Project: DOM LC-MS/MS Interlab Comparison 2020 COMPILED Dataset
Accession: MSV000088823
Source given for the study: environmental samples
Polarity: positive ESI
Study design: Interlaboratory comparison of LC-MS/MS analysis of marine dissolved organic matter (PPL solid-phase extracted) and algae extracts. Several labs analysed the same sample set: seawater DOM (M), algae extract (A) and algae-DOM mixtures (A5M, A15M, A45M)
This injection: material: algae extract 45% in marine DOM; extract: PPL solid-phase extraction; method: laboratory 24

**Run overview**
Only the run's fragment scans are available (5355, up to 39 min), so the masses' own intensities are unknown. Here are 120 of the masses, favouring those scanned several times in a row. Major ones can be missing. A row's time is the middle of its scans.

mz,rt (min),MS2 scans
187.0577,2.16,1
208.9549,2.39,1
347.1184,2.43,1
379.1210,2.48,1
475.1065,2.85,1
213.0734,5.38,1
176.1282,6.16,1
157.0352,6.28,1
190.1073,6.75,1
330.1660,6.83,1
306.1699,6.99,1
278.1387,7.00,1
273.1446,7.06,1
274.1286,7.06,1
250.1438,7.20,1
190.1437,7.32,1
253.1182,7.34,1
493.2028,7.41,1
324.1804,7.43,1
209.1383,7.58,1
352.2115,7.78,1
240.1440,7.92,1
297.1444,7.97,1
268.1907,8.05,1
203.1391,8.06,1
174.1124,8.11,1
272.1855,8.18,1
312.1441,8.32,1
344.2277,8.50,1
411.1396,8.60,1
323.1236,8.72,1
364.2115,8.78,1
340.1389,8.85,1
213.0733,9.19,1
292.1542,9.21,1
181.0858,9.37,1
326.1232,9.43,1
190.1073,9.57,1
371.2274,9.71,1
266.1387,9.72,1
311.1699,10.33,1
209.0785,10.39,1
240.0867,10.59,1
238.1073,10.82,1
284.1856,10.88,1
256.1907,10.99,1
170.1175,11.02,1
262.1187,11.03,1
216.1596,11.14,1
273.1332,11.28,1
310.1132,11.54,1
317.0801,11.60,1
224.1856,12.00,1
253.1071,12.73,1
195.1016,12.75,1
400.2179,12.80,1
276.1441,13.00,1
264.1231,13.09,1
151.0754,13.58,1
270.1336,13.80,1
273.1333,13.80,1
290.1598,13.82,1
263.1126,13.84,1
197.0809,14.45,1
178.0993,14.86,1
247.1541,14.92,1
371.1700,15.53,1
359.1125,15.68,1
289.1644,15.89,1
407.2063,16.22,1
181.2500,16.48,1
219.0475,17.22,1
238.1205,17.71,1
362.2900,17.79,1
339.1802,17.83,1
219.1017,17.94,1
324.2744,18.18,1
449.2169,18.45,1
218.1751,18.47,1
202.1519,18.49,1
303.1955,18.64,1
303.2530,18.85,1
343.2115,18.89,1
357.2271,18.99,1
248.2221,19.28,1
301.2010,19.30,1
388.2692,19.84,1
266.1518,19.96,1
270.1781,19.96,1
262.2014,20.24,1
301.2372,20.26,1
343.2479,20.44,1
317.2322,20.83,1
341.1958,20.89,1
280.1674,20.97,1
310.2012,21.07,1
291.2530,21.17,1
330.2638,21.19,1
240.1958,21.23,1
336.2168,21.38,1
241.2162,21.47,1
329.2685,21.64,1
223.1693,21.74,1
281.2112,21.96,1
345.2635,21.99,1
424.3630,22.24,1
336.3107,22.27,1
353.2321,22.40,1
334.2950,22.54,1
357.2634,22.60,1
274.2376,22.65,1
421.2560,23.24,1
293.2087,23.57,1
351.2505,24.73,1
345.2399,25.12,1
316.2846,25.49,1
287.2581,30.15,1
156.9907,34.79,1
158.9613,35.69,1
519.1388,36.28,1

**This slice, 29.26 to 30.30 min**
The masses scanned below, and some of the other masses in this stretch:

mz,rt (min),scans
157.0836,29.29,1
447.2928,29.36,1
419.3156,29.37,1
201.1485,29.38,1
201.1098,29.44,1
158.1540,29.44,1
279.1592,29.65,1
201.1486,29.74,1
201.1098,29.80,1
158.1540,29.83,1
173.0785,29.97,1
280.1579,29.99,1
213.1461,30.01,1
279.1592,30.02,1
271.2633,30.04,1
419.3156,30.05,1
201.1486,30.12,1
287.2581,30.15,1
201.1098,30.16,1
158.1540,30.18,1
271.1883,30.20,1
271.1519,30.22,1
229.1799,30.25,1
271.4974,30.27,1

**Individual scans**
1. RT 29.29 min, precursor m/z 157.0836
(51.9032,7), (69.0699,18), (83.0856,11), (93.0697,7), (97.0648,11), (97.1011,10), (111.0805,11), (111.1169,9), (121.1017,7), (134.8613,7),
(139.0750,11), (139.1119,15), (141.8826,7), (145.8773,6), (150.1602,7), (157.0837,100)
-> Ion formula probably C6H14NaO3+. The call may need more than this one scan.

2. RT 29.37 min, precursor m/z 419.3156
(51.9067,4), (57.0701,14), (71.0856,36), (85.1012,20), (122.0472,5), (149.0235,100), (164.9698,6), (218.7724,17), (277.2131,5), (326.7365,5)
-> Candidate ion formulas, none certain: C26H43O4+ 0.73. Top candidate: [M+H]+ of C26H42O4. Under C26H43O4+: fragment formulas: 149.0235 C8H5O3+, 85.1012 C6H13+, 71.0856 C5H11+, 57.0701 C4H9+. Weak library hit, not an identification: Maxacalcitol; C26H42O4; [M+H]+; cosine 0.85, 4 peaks.

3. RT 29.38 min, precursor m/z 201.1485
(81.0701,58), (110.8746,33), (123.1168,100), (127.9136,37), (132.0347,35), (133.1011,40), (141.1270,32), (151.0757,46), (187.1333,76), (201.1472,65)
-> Ion C11H21O3+, likely [M+H]+ of C11H20O3; structure open. (p = 0.87).
Assigned peaks:
- 81.0701 = C6H9+
- 123.1168 = C9H15+ loss of C2H6O3
- 133.1011 = C10H13+
- 141.1270 = C9H17O+ loss of C2H4O2
- 187.1333 = C10H19O3+ loss of CH2
- 201.1472 = C11H21O3+ (precursor)

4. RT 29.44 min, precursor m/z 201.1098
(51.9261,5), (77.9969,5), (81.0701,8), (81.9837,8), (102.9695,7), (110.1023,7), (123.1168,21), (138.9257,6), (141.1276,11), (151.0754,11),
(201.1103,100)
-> No annotation.

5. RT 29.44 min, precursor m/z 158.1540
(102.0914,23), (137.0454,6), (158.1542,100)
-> Ion C9H20NO+, likely [M+H]+ of C9H19NO; structure open. This scan alone may not settle the call. (p = 0.85).
Assigned peaks:
- 102.0914 = C5H12NO+ loss of C4H8
- 158.1542 = C9H20NO+ (precursor)

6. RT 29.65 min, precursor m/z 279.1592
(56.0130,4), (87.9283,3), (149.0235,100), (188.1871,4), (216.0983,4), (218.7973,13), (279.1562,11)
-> Ion C16H23O4+, likely [M+H]+ of C16H22O4; structure open. (p = 0.85). Class: Benzene and substituted derivatives.
Possible structures for C16H22O4 [M+H]+ (probability):
- Octyl hydrogen phthalate, CCCCCCCCOC(=O)c1ccccc1C(=O)O, p=0.15
- Dibutyl phthalate, CCCCOC(=O)c1ccccc1C(=O)OCCCC, p=0.05
- Diisobutyl phthalate, CC(C)COC(=O)c1ccccc1C(=O)OCC(C)C, p=0.04
- other, p=0.76
Assigned peaks:
- 149.0235 = C8H5O3+
- 279.1562 = C16H23O4+ (precursor)

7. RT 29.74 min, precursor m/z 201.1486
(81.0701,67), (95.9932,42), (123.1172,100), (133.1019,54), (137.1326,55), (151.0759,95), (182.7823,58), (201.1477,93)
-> Ion C11H21O3+, likely [M+H]+ of C11H20O3; structure open. (p = 0.89).
Assigned peaks:
- 81.0701 = C6H9+
- 123.1172 = C9H15+ loss of C2H6O3
- 133.1019 = C10H13+
- 137.1326 = C10H17+ loss of CH2O2 + H2O
- 201.1477 = C11H21O3+ (precursor)

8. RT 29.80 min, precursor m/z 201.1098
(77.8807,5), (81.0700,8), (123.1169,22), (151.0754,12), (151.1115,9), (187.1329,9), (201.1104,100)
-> Ion formula probably C8H18NaO4+. The call may need more than this one scan.

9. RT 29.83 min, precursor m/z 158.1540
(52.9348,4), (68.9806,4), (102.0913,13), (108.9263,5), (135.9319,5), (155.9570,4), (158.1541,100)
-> Ion C9H20NO+, likely [M+H]+ of C9H19NO; structure open.

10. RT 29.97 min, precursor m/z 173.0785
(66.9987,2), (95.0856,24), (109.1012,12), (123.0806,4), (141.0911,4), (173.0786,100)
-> No annotation.

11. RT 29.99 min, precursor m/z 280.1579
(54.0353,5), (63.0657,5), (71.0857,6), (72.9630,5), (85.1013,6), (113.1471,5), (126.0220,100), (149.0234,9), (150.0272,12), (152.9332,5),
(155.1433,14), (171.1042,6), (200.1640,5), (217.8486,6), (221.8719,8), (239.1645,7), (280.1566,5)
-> Small ions: 155.1433 C10H19O+, 85.1013 C6H13+, 71.0857 C5H11+. Candidate ion formulas, none certain: C12H26NO4S+ 0.45.

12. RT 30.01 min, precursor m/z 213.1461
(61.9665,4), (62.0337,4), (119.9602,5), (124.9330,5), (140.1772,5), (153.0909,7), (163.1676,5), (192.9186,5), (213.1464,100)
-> Composition C10H22NaO3+; not identified further. This ion alone may not settle the call.

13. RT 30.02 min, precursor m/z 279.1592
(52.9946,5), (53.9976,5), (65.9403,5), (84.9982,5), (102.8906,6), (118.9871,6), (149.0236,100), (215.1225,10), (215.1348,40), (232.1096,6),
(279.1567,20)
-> Ion C16H23O4+, likely [M+H]+ of C16H22O4; structure open. (p = 0.82).
Possible structures for C16H22O4 [M+H]+ (probability):
- Octyl hydrogen phthalate, CCCCCCCCOC(=O)c1ccccc1C(=O)O, p=0.13
- other, p=0.87
Assigned peaks:
- 149.0236 = C8H5O3+
- 279.1567 = C16H23O4+ (precursor)

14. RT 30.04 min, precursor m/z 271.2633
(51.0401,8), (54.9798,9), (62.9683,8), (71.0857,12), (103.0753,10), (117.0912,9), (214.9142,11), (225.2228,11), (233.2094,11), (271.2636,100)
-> Ion formula probably C17H35O2+.

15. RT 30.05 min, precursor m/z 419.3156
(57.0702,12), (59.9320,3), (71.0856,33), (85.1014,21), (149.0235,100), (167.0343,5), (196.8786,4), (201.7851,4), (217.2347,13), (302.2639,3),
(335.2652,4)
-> Candidate ion formulas, none certain: C26H43O4+ 0.85. Top candidate: [M+H]+ of C26H42O4. Under C26H43O4+: assigned ions: 167.0343 C8H7O4+, 149.0235 C8H5O3+, 85.1014 C6H13+, 71.0856 C5H11+, 57.0702 C4H9+.

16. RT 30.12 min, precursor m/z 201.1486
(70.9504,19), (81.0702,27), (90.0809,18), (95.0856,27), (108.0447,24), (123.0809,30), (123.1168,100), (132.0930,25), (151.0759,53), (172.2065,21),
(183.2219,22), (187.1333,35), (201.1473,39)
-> Ion C11H21O3+, likely [M+H]+ of C11H20O3; structure open. (p = 0.83).
Assigned peaks:
- 81.0702 = C6H9+
- 95.0856 = C7H11+
- 123.0809 = C8H11O+
- 123.1168 = C9H15+ loss of C2H6O3
- 132.0930 = C10H12+•
- 187.1333 = C10H19O3+ loss of CH2
- 201.1473 = C11H21O3+ (precursor)

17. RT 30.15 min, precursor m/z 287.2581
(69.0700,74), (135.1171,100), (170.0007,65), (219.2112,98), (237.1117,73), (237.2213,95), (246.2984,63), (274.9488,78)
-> Ion C17H35O3+, likely [M+H]+ of C17H34O3; structure open. (p = 0.95). Class: Fatty Acyls.
Possible structures for C17H34O3 [M+H]+ (probability):
- methyl 9-hydroxyhexadecanoate, CCCCCCCC(O)CCCCCCCC(=O)OC, p=0.12
- methyl (S)-3-hydroxypalmitate, CCCCCCCCCCCCCC(O)CC(=O)OC, p=0.06
- Methyl 16-hydroxyhexadecanoate, COC(=O)CCCCCCCCCCCCCCCO, p=0.03
- methyl 11-hydroxyhexadecanoate, CCCCCC(O)CCCCCCCCCC(=O)OC, p=0.03
- other, p=0.76
Assigned peaks:
- 69.0700 = C5H9+
- 135.1171 = C10H15+
- 219.2112 = C16H27+
- 237.2213 = C16H29O+

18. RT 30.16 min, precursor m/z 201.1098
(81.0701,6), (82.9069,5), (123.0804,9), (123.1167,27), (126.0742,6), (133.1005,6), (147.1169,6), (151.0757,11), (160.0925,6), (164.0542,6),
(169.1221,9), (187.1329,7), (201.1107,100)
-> Ion formula probably C8H18NaO4+. This scan alone may not settle the call.

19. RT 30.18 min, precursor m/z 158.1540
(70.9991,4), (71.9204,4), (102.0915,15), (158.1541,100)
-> Ion C9H20NO+, likely [M+H]+ of C9H19NO; structure open. (p = 0.90).
Assigned peaks:
- 102.0915 = C5H12NO+ loss of C4H8
- 158.1541 = C9H20NO+ (precursor)

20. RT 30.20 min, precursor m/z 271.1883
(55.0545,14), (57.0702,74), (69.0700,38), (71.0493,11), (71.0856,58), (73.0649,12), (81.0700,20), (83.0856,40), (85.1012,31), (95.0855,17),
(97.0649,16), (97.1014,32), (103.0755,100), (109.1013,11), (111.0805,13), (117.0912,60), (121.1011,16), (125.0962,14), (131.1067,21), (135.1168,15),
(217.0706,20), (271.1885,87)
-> Small ions: 131.1067 C7H15O2+, 117.0912 C6H13O2+, 103.0755 C5H11O2+, 85.1012 C6H13+, 73.0649 C4H9O+, 71.0856 C5H11+, 71.0493 C4H7O+, 69.0700 C5H9+, 57.0702 C4H9+, 55.0545 C4H7+. Candidate ion formulas, none certain: C13H28NaO4+ 0.08.

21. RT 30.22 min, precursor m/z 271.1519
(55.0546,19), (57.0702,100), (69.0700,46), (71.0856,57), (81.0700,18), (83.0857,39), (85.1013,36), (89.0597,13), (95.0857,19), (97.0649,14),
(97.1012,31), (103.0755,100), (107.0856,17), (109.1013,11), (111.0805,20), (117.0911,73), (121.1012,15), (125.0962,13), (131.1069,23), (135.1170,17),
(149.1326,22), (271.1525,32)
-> Small ions: 135.1170 C10H15+, 131.1069 C7H15O2+, 121.1012 C9H13+, 117.0911 C6H13O2+, 109.1013 C8H13+, 107.0856 C8H11+, 103.0755 C5H11O2+, 97.1012 C7H13+, 95.0857 C7H11+, 89.0597 C4H9O2+, 85.1013 C6H13+, 83.0857 C6H11+, 81.0700 C6H9+, 71.0856 C5H11+, 69.0700 C5H9+, 57.0702 C4H9+, 55.0546 C4H7+. Candidate ion formulas, none certain: C12H24NaO5+ 0.09.

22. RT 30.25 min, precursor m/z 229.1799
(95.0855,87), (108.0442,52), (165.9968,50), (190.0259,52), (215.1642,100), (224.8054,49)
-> Ion formula probably C13H25O3+.

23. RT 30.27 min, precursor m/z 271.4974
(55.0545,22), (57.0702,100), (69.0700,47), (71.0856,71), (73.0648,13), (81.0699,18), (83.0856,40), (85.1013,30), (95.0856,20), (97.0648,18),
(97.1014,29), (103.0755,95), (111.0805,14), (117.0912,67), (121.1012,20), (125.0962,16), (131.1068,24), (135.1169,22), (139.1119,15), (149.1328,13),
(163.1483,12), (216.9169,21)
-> Small ions: 71.0856 C5H11+, 69.0700 C5H9+, 57.0702 C4H9+, 55.0545 C4H7+.

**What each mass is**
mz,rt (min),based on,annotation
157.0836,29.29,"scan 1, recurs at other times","tentatively C6H14NaO3+ (perhaps background, or a peak's tail)"
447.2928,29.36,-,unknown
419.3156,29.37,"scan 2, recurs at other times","unknown (perhaps background, or a peak's tail)"
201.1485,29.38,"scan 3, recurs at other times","probably C11H20O3 [M+H]+ (perhaps background, or a peak's tail)"
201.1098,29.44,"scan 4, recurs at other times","unknown (perhaps background, or a peak's tail)"
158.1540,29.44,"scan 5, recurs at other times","probably C9H19NO [M+H]+ (perhaps background, or a peak's tail)"
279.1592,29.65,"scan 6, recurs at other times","probably C16H22O4 [M+H]+ (perhaps background, or a peak's tail)"
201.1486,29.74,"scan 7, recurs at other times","probably C11H20O3 [M+H]+ (perhaps background, or a peak's tail)"
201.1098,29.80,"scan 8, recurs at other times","tentatively C8H18NaO4+ (perhaps background, or a peak's tail)"
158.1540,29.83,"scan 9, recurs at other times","probably C9H19NO [M+H]+ (perhaps background, or a peak's tail)"
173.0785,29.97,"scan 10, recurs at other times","unknown (perhaps background, or a peak's tail)"
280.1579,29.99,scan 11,unknown
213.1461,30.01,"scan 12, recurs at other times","probably C10H22NaO3+ (perhaps background, or a peak's tail)"
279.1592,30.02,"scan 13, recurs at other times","probably C16H22O4 [M+H]+ (perhaps background, or a peak's tail)"
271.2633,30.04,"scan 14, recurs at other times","tentatively C17H35O2+ (perhaps background, or a peak's tail)"
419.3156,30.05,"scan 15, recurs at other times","unknown (perhaps background, or a peak's tail)"
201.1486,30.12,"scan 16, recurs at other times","probably C11H20O3 [M+H]+ (perhaps background, or a peak's tail)"
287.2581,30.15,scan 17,probably C17H34O3 [M+H]+
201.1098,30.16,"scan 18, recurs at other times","tentatively C8H18NaO4+ (perhaps background, or a peak's tail)"
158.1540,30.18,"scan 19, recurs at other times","probably C9H19NO [M+H]+ (perhaps background, or a peak's tail)"
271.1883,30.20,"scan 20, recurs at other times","unknown (perhaps background, or a peak's tail)"
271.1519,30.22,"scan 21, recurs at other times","unknown (perhaps background, or a peak's tail)"
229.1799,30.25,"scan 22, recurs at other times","tentatively C13H25O3+ (perhaps background, or a peak's tail)"
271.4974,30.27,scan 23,unknown